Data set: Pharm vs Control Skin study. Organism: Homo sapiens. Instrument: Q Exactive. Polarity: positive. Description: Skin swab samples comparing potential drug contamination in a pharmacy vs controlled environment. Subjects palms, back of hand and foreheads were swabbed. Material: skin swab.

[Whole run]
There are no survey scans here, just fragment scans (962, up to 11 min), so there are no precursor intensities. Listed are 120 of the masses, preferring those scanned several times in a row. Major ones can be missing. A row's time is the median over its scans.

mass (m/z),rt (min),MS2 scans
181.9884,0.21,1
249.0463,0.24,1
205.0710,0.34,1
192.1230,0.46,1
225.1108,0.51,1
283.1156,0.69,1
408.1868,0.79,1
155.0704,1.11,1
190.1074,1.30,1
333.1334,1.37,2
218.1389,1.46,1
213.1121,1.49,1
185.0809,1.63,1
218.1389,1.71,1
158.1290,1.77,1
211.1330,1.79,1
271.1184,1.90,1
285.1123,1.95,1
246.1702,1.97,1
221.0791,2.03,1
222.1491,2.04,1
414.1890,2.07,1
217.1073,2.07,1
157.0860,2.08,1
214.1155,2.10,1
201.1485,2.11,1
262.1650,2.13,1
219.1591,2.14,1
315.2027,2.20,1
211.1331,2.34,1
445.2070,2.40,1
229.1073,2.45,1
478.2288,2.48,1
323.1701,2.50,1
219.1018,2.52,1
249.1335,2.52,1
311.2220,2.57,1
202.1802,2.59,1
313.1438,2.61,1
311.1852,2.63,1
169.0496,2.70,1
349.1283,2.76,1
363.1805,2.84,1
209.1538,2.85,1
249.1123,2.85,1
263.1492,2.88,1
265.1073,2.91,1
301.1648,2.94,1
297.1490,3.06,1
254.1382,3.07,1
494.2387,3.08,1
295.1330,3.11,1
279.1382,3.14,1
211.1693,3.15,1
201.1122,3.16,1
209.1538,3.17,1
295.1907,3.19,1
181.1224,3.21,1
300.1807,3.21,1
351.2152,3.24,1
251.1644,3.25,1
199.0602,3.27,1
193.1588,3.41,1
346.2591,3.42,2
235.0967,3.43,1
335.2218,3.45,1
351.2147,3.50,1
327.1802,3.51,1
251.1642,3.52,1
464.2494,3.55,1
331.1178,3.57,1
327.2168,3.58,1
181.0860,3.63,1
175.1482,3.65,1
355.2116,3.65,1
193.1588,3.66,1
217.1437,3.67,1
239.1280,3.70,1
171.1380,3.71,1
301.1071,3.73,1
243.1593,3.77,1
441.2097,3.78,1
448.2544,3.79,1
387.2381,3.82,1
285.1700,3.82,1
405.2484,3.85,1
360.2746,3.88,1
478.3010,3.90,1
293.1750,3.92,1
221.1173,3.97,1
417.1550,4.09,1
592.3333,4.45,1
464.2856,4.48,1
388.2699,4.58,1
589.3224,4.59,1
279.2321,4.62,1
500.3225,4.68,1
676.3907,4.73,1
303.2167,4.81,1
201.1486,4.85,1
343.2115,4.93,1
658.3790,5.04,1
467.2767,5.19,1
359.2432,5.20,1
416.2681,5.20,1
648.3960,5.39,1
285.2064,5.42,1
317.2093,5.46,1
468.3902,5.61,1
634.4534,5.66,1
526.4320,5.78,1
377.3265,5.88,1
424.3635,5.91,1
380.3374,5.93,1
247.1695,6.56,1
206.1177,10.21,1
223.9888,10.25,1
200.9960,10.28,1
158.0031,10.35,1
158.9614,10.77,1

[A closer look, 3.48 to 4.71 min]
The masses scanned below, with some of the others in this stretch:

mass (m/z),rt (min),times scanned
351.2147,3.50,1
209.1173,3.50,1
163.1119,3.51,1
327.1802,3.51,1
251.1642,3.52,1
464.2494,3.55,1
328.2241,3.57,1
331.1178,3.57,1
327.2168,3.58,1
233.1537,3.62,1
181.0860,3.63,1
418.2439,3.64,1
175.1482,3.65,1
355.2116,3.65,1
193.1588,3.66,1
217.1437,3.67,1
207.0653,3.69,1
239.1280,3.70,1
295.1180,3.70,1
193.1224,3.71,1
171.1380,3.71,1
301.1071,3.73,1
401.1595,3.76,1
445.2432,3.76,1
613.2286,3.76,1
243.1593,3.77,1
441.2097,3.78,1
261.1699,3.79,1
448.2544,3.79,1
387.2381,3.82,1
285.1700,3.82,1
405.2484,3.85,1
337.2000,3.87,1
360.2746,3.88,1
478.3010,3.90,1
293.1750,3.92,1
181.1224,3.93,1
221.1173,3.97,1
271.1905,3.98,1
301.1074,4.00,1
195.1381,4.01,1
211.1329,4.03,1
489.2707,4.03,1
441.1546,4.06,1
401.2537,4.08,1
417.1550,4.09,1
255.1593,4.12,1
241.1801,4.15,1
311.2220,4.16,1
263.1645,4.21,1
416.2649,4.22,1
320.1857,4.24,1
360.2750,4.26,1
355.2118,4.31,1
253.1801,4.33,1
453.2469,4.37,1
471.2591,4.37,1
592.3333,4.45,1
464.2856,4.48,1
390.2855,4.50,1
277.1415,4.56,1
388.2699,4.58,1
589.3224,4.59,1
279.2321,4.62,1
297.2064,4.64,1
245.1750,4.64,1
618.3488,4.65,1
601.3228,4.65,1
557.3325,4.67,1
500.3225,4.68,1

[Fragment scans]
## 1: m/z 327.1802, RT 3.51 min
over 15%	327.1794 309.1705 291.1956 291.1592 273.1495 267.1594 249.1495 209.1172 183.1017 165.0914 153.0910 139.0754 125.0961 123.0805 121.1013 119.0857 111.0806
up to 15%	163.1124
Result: Ion C17H27O6+, likely [M+H]+ of C17H26O6; structure open. (p = 0.76).
Peak assignments:
327.1794 precursor
309.1705 C17H25O5+
291.1592 C17H23O4+
273.1495 C17H21O3+
267.1594 C15H23O4+
249.1495 C15H21O3+
209.1172 C12H17O3+
183.1017 C10H15O3+
165.0914 C10H13O2+
163.1124 C11H15O+
153.0910 C9H13O2+
139.0754 C8H11O2+
121.1013 C9H13+
119.0857 C9H11+
111.0806 C7H11O+

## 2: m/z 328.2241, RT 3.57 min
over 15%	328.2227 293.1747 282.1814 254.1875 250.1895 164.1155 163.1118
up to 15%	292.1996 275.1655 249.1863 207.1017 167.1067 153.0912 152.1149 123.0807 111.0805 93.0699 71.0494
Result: Best ion formula, uncertain: C16H30N3O4+. (p = 0.60).
Peak assignments:
328.2227 precursor
282.1814 C14H24N3O3+
254.1875 C13H24N3O2+
167.1067 C10H15O2+
163.1118 C11H15O+
153.0912 C9H13O2+
111.0805 C7H11O+
93.0699 C7H9+
71.0494 C4H7O+

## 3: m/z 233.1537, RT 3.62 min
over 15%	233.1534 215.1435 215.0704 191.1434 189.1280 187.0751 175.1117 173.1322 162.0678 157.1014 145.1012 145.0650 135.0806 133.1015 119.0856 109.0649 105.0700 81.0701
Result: The ion is C15H21O2+. (p = 1.00).
Peak assignments:
233.1534 precursor
215.1435 C15H19O+
191.1434 C13H19O+
189.1280 C13H17O+
175.1117 C12H15O+
173.1322 C13H17+
162.0678 C10H10O2+•
157.1014 C12H13+
145.1012 C11H13+
145.0650 C10H9O+
135.0806 C9H11O+
133.1015 C10H13+
119.0856 C9H11+
109.0649 C7H9O+
105.0700 C8H9+
81.0701 C6H9+

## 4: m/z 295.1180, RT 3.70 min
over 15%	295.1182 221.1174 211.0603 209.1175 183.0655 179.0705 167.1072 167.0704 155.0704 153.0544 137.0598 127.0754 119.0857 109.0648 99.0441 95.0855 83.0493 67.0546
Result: Best ion formula, uncertain: C15H19O6+. (p = 0.79).
Possible structures for C15H18O6 [M+H]+ (probability):
Tutin, C=C(C)C1C2OC(=O)C1C1(O)C3OC3C3(CO3)C1(C)C2O: 0.11
Corianin, C=C(C)C1C2OC(=O)C1C1(O)C3OC3C3(O)COC2C31C: 0.04
other: 0.85
Peak assignments:
295.1182 precursor
221.1174 C13H17O3+
211.0603 C10H11O5+
209.1175 C12H17O3+
183.0655 C9H11O4+
179.0705 C10H11O3+
167.1072 C10H15O2+
167.0704 C9H11O3+
155.0704 C8H11O3+
153.0544 C8H9O3+
137.0598 C8H9O2+
127.0754 C7H11O2+
119.0857 C9H11+
109.0648 C7H9O+
99.0441 C5H7O2+
95.0855 C7H11+
83.0493 C5H7O+
67.0546 C5H7+

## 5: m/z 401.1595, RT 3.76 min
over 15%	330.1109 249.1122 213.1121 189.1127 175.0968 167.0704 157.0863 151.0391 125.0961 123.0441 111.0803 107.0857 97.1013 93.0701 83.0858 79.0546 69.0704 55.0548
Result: Formula C22H24O7 ([M+H]+), rings plus double bonds: 11. No structure assigned.
Peak assignments:
330.1109 C18H18O6+•
249.1122 C14H17O4+
213.1121 C11H17O4+
189.1127 C9H17O4+
175.0968 C8H15O4+
167.0704 C9H11O3+
157.0863 C8H13O3+
151.0391 C8H7O3+
123.0441 C7H7O2+
111.0803 C7H11O+
107.0857 C8H11+
97.1013 C7H13+
93.0701 C7H9+
83.0858 C6H11+
79.0546 C6H7+
69.0704 C5H9+
55.0548 C4H7+

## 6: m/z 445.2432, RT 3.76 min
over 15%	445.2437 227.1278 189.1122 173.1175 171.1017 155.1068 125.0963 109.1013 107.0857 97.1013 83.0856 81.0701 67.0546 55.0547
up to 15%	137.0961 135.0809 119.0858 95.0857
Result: Best ion formula, uncertain: C22H37O9+. (p = 0.88).
Peak assignments:
445.2437 precursor
227.1278 C12H19O4+
189.1122 C9H17O4+
173.1175 C9H17O3+
171.1017 C9H15O3+
155.1068 C9H15O2+
137.0961 C9H13O+
135.0809 C9H11O+
119.0858 C9H11+
109.1013 C8H13+
107.0857 C8H11+
97.1013 C7H13+
95.0857 C7H11+
83.0856 C6H11+
81.0701 C6H9+
67.0546 C5H7+
55.0547 C4H7+

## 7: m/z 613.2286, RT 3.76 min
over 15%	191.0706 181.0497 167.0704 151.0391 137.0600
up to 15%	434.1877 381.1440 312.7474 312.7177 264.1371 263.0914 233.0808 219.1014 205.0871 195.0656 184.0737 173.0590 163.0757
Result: Ion C32H37O12+, likely [M+H]+ of C32H36O12; structure open. (p = 0.91). Likely class: Furanoid lignans.
Peak assignments:
263.0914 C14H15O5+
233.0808 C13H13O4+
219.1014 C13H15O3+
205.0871 C12H13O3+
195.0656 C10H11O4+
191.0706 C11H11O3+
181.0497 C9H9O4+
173.0590 C11H9O2+
167.0704 C9H11O3+
163.0757 C10H11O2+
151.0391 C8H7O3+
137.0600 C8H9O2+

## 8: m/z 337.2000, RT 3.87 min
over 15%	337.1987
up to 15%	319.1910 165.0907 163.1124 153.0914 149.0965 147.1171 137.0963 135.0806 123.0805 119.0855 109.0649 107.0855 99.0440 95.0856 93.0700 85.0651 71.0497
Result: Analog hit: FA 18:3;O2 | [M+H-H2O]+ | delta +43.9898 | +CO2. 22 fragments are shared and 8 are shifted. That gives C19H29O5+. The link is tentative.
Peak assignments:
337.1987 precursor
319.1910 C19H27O4+
165.0907 C10H13O2+
163.1124 C11H15O+
153.0914 C9H13O2+
149.0965 C10H13O+
147.1171 C11H15+
137.0963 C9H13O+
135.0806 C9H11O+
119.0855 C9H11+
109.0649 C7H9O+
107.0855 C8H11+
99.0440 C5H7O2+
95.0856 C7H11+
93.0700 C7H9+
85.0651 C5H9O+
71.0497 C4H7O+

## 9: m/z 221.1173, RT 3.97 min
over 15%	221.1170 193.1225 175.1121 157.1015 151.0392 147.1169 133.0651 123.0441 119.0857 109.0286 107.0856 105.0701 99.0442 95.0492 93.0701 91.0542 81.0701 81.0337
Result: The ion is C13H17O3+. (p = 1.00).
Possible structures for C13H18O4 [M+H-H2O]+ (probability):
8-(5-formylfuran-2-yl)octanoic acid, O=Cc1ccc(CCCCCCCC(=O)O)o1: 0.37
other: 0.63
Peak assignments:
221.1170 precursor
193.1225 C12H17O2+
175.1121 C12H15O+
157.1015 C12H13+
151.0392 C8H7O3+
147.1169 C11H15+
133.0651 C9H9O+
123.0441 C7H7O2+
119.0857 C9H11+
109.0286 C6H5O2+
107.0856 C8H11+
105.0701 C8H9+
99.0442 C5H7O2+
95.0492 C6H7O+
93.0701 C7H9+
91.0542 C7H7+
81.0701 C6H9+
81.0337 C5H5O+

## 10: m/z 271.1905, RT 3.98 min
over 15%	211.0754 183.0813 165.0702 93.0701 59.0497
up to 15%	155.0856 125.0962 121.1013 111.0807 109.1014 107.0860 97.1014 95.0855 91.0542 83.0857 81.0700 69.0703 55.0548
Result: The ion is C15H27O4+. (p = 0.99).
Peak assignments:
155.0856 C12H11+
121.1013 C9H13+
111.0807 C7H11O+
109.1014 C8H13+
107.0860 C8H11+
97.1014 C7H13+
95.0855 C7H11+
93.0701 C7H9+
91.0542 C7H7+
83.0857 C6H11+
81.0700 C6H9+
69.0703 C5H9+
59.0497 C3H7O+
55.0548 C4H7+

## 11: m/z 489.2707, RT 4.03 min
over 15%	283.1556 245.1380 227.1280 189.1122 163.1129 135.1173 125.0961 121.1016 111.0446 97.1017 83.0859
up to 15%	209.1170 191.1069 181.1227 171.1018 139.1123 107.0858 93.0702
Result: The ion is C24H41O10+. (p = 0.98).
Peak assignments:
245.1380 C12H21O5+
227.1280 C12H19O4+
209.1170 C12H17O3+
191.1069 C12H15O2+
189.1122 C9H17O4+
181.1227 C11H17O2+
171.1018 C9H15O3+
139.1123 C9H15O+
135.1173 C10H15+
121.1016 C9H13+
111.0446 C6H7O2+
107.0858 C8H11+
97.1017 C7H13+
93.0702 C7H9+
83.0859 C6H11+

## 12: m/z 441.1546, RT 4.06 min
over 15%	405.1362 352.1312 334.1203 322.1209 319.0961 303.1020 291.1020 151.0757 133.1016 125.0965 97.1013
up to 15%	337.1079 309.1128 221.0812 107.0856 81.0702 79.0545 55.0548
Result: Best ion formula, uncertain: C24H25O8+. (p = 0.56).
Peak assignments:
352.1312 C21H20O5+•
337.1079 C20H17O5+
334.1203 C21H18O4+•
322.1209 C20H18O4+•
319.0961 C20H15O4+
309.1128 C19H17O4+
303.1020 C20H15O3+
291.1020 C19H15O3+
221.0812 C12H13O4+
151.0757 C9H11O2+
133.1016 C10H13+
107.0856 C8H11+
97.1013 C7H13+
81.0702 C6H9+
79.0545 C6H7+
55.0548 C4H7+

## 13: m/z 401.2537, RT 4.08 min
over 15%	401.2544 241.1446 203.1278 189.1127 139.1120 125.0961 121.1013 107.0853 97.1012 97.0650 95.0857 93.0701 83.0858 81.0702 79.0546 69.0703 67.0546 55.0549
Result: Ion C21H37O7+, likely [M+H]+ of C21H36O7; structure open. This scan alone may not settle the call. (p = 0.72).
Peak assignments:
401.2544 precursor
241.1446 C13H21O4+
203.1278 C10H19O4+
189.1127 C9H17O4+
139.1120 C9H15O+
121.1013 C9H13+
107.0853 C8H11+
97.1012 C7H13+
97.0650 C6H9O+
95.0857 C7H11+
93.0701 C7H9+
83.0858 C6H11+
81.0702 C6H9+
79.0546 C6H7+
69.0703 C5H9+
67.0546 C5H7+
55.0549 C4H7+

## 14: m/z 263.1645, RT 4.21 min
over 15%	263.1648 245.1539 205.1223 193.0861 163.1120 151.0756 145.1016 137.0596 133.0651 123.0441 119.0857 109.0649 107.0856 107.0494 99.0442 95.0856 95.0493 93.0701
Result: The ion is C16H23O3+. (p = 1.00).
Peak assignments:
263.1648 precursor
245.1539 C16H21O2+
205.1223 C13H17O2+
193.0861 C11H13O3+
163.1120 C11H15O+
151.0756 C9H11O2+
145.1016 C11H13+
137.0596 C8H9O2+
133.0651 C9H9O+
123.0441 C7H7O2+
119.0857 C9H11+
109.0649 C7H9O+
107.0856 C8H11+
107.0494 C7H7O+
99.0442 C5H7O2+
95.0856 C7H11+
95.0493 C6H7O+
93.0701 C7H9+

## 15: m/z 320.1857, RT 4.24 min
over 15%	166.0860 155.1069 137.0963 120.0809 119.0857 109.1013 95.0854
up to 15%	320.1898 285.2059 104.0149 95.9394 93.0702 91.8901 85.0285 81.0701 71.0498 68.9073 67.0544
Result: Ion C18H26NO4+, likely [M+H]+ of C18H25NO4; structure open. (p = 0.93). Likely class: Carboxylic acids and derivatives.
Peak assignments:
320.1898 precursor
166.0860 C9H12NO2+
155.1069 C9H15O2+
137.0963 C9H13O+
120.0809 C8H10N+
119.0857 C9H11+
109.1013 C8H13+
95.0854 C7H11+
93.0702 C7H9+
85.0285 C4H5O2+
81.0701 C6H9+
71.0498 C4H7O+
67.0544 C5H7+

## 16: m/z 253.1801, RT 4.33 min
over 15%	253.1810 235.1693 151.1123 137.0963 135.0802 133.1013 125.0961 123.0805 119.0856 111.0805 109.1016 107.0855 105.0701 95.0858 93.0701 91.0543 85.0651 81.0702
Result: Ion C15H25O3+, likely [M+H]+ of C15H24O3; structure open. (p = 0.77).
Peak assignments:
253.1810 precursor
235.1693 C15H23O2+
151.1123 C10H15O+
137.0963 C9H13O+
135.0802 C9H11O+
133.1013 C10H13+
119.0856 C9H11+
111.0805 C7H11O+
109.1016 C8H13+
107.0855 C8H11+
105.0701 C8H9+
95.0858 C7H11+
93.0701 C7H9+
91.0543 C7H7+
85.0651 C5H9O+
81.0702 C6H9+

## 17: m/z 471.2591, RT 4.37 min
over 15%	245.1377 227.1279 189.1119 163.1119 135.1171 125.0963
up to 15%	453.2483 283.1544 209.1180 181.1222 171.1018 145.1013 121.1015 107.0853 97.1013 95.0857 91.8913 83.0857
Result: Best ion formula, uncertain: C24H39O9+. (p = 0.89).
Peak assignments:
453.2483 C24H37O8+
283.1544 C15H23O5+
245.1377 C12H21O5+
227.1279 C12H19O4+
209.1180 C12H17O3+
189.1119 C9H17O4+
181.1222 C11H17O2+
171.1018 C9H15O3+
163.1119 C11H15O+
145.1013 C11H13+
135.1171 C10H15+
121.1015 C9H13+
107.0853 C8H11+
97.1013 C7H13+
95.0857 C7H11+
83.0857 C6H11+

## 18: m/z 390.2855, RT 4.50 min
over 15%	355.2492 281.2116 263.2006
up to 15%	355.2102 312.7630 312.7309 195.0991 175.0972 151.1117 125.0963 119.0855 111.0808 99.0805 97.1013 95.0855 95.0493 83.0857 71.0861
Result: Ion C20H40NO6+, likely [M+NH4]+ of C20H36O6; structure open. (p = 0.99). Likely class: Fatty Acyls.
Peak assignments:
355.2492 C20H35O5+
281.2116 C17H29O3+
263.2006 C17H27O2+
175.0972 C8H15O4+
151.1117 C10H15O+
119.0855 C9H11+
111.0808 C7H11O+
99.0805 C6H11O+
97.1013 C7H13+
95.0855 C7H11+
95.0493 C6H7O+
83.0857 C6H11+
71.0861 C5H11+

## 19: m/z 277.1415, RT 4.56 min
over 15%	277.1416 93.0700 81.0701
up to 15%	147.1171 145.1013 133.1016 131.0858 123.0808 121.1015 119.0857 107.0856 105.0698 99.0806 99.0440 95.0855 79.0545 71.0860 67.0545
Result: Ion C14H22NaO4+, likely [M+Na]+ of C14H22O4; structure open. (p = 0.90).
Peak assignments:
277.1416 precursor
147.1171 C11H15+
145.1013 C11H13+
133.1016 C10H13+
131.0858 C10H11+
121.1015 C9H13+
119.0857 C9H11+
107.0856 C8H11+
105.0698 C8H9+
99.0806 C6H11O+
99.0440 C5H7O2+
95.0855 C7H11+
93.0700 C7H9+
81.0701 C6H9+
79.0545 C6H7+
71.0860 C5H11+
67.0545 C5H7+

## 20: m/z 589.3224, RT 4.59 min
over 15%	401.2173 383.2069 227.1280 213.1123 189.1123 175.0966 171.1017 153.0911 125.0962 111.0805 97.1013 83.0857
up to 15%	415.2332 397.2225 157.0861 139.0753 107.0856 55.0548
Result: The ion is C29H49O12+. (p = 1.00). Likely class: Glycerolipids.
Peak assignments:
415.2332 C21H35O8+
401.2173 C20H33O8+
397.2225 C21H33O7+
383.2069 C20H31O7+
227.1280 C12H19O4+
213.1123 C11H17O4+
189.1123 C9H17O4+
175.0966 C8H15O4+
171.1017 C9H15O3+
157.0861 C8H13O3+
153.0911 C9H13O2+
139.0753 C8H11O2+
111.0805 C7H11O+
107.0856 C8H11+
97.1013 C7H13+
83.0857 C6H11+
55.0548 C4H7+

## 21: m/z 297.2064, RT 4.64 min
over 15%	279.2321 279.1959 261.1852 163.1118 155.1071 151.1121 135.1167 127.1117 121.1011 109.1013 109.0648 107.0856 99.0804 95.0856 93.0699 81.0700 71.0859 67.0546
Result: Level 3: related to FA 18:3;O, with +O -CH2 (+1.9793 Da). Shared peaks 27, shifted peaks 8. Formula C17H28O4, [M+H]+. The scaffold is a hypothesis.
Peak assignments:
279.1959 C17H27O3+
163.1118 C11H15O+
155.1071 C9H15O2+
151.1121 C10H15O+
135.1167 C10H15+
121.1011 C9H13+
109.1013 C8H13+
109.0648 C7H9O+
107.0856 C8H11+
99.0804 C6H11O+
95.0856 C7H11+
93.0699 C7H9+
81.0700 C6H9+
71.0859 C5H11+
67.0546 C5H7+

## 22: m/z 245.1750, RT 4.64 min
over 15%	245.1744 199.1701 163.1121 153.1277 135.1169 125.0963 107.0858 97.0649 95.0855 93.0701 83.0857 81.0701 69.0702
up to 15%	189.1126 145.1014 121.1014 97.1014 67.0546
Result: Level 3: related to the [M+H]+ ion of 10-Hydroxydecanoic acid, O=C(O)CCCCCCCCCO, with +C3H4O (+56.0262 Da). (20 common, 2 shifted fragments) That gives C13H24O4 ([M+H]+). The scaffold is a hypothesis.
Peak assignments:
245.1744 precursor
163.1121 C11H15O+
153.1277 C10H17O+
135.1169 C10H15+
107.0858 C8H11+
97.0649 C6H9O+
95.0855 C7H11+
93.0701 C7H9+
83.0857 C6H11+
81.0701 C6H9+
69.0702 C5H9+
67.0546 C5H7+

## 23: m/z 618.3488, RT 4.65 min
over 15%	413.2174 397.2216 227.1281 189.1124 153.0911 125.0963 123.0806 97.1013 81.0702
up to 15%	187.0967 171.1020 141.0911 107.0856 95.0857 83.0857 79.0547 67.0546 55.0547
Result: The ion is C30H52NO12+. This ion alone may not settle the call. (p = 0.94).
Peak assignments:
413.2174 C21H33O8+
397.2216 C21H33O7+
227.1281 C12H19O4+
189.1124 C9H17O4+
187.0967 C9H15O4+
171.1020 C9H15O3+
153.0911 C9H13O2+
141.0911 C8H13O2+
107.0856 C8H11+
97.1013 C7H13+
95.0857 C7H11+
83.0857 C6H11+
81.0702 C6H9+
79.0547 C6H7+
67.0546 C5H7+
55.0547 C4H7+

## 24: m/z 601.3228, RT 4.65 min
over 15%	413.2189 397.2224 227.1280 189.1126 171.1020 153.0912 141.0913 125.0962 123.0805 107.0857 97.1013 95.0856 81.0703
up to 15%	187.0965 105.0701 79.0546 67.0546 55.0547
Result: Ion C30H49O12+, likely [M+H]+ of C30H48O12; structure open. (p = 0.91).
Peak assignments:
397.2224 C21H33O7+
227.1280 C12H19O4+
189.1126 C9H17O4+
187.0965 C9H15O4+
171.1020 C9H15O3+
153.0912 C9H13O2+
141.0913 C8H13O2+
107.0857 C8H11+
105.0701 C8H9+
97.1013 C7H13+
95.0856 C7H11+
81.0703 C6H9+
79.0546 C6H7+
67.0546 C5H7+
55.0547 C4H7+

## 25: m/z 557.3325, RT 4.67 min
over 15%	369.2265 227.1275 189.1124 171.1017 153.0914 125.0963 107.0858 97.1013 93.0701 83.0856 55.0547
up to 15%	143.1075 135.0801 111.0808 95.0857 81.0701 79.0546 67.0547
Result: The ion is C29H49O10+. (p = 0.91).
Peak assignments:
369.2265 C20H33O6+
227.1275 C12H19O4+
189.1124 C9H17O4+
171.1017 C9H15O3+
153.0914 C9H13O2+
143.1075 C8H15O2+
135.0801 C9H11O+
111.0808 C7H11O+
107.0858 C8H11+
97.1013 C7H13+
95.0857 C7H11+
93.0701 C7H9+
83.0856 C6H11+
81.0701 C6H9+
79.0546 C6H7+
67.0547 C5H7+
55.0547 C4H7+

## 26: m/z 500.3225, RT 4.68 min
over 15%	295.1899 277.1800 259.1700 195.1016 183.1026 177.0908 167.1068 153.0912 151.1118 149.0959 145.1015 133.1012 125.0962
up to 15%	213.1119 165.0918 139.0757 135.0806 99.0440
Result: Ion C26H46NO8+, likely [M+NH4]+ of C26H42O8; structure open. (p = 0.94).
Peak assignments:
295.1899 C17H27O4+
277.1800 C17H25O3+
259.1700 C17H23O2+
213.1119 C11H17O4+
195.1016 C11H15O3+
183.1026 C10H15O3+
177.0908 C11H13O2+
167.1068 C10H15O2+
165.0918 C10H13O2+
153.0912 C9H13O2+
151.1118 C10H15O+
149.0959 C10H13O+
145.1015 C11H13+
139.0757 C8H11O2+
135.0806 C9H11O+
133.1012 C10H13+
99.0440 C5H7O2+

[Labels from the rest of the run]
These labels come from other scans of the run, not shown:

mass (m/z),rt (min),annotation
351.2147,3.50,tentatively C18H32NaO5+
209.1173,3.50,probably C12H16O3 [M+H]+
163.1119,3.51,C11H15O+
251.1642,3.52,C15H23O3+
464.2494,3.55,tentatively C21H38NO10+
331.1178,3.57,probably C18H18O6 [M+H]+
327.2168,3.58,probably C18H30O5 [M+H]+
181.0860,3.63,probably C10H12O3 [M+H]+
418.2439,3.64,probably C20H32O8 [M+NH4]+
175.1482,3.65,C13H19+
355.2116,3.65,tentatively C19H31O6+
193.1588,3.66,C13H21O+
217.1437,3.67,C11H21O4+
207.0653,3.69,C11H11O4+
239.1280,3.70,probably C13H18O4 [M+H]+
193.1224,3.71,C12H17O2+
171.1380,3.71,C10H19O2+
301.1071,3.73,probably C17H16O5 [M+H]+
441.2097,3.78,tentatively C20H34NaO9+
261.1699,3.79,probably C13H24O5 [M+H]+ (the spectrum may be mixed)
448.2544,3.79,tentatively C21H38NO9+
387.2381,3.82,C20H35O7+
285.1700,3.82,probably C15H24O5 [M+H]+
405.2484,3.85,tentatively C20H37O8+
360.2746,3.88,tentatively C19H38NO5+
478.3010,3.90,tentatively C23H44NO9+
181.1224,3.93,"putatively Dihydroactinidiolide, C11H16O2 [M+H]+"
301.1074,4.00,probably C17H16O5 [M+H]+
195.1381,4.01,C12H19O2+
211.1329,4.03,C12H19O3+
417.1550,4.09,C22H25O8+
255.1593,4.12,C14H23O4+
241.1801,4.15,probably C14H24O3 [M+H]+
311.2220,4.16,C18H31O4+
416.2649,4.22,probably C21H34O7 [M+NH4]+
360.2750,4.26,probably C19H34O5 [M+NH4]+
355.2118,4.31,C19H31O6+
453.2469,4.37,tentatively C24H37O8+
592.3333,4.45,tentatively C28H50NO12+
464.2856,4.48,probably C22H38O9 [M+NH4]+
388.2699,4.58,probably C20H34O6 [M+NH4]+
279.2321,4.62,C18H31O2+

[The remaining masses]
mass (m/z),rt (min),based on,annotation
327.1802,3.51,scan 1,probably C17H26O6 [M+H]+
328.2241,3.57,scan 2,tentatively C16H30N3O4+
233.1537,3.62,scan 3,C15H21O2+
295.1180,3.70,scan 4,tentatively C15H19O6+
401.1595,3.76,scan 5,probably C22H24O7 [M+H]+
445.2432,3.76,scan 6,tentatively C22H37O9+
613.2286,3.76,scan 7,probably C32H36O12 [M+H]+
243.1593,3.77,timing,probably [M+H-H2O]+ of the molecule that gives 261.1699 (C13H24O5)
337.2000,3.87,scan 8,C19H29O5+
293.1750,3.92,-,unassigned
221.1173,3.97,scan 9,C13H17O3+
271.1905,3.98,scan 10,C15H27O4+
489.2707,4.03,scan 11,C24H41O10+
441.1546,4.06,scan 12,tentatively C24H25O8+
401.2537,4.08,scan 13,probably C21H36O7 [M+H]+
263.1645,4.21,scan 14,C16H23O3+
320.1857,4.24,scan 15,probably C18H25NO4 [M+H]+
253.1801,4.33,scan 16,probably C15H24O3 [M+H]+
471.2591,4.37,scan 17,tentatively C24H39O9+
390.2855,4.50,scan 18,probably C20H36O6 [M+NH4]+
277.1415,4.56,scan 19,probably C14H22O4 [M+Na]+
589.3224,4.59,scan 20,C29H49O12+
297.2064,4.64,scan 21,probably C17H28O4 [M+H]+
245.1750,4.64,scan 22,probably C13H24O4 [M+H]+
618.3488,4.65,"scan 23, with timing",probably [M+NH4]+ of the molecule that gives 601.3228 (C30H48O12)
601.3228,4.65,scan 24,probably C30H48O12 [M+H]+
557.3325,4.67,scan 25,C29H49O10+
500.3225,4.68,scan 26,probably C26H42O8 [M+NH4]+

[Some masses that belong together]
- At 3.79 min, 2 masses probably come from one molecule, C13H24O5: 261.1699 [M+H]+ and 243.1593 [M+H-H2O]+.
- At 4.65 min, 2 masses probably come from one molecule, C30H48O12: 601.3228 [M+H]+ and 618.3488 [M+NH4]+.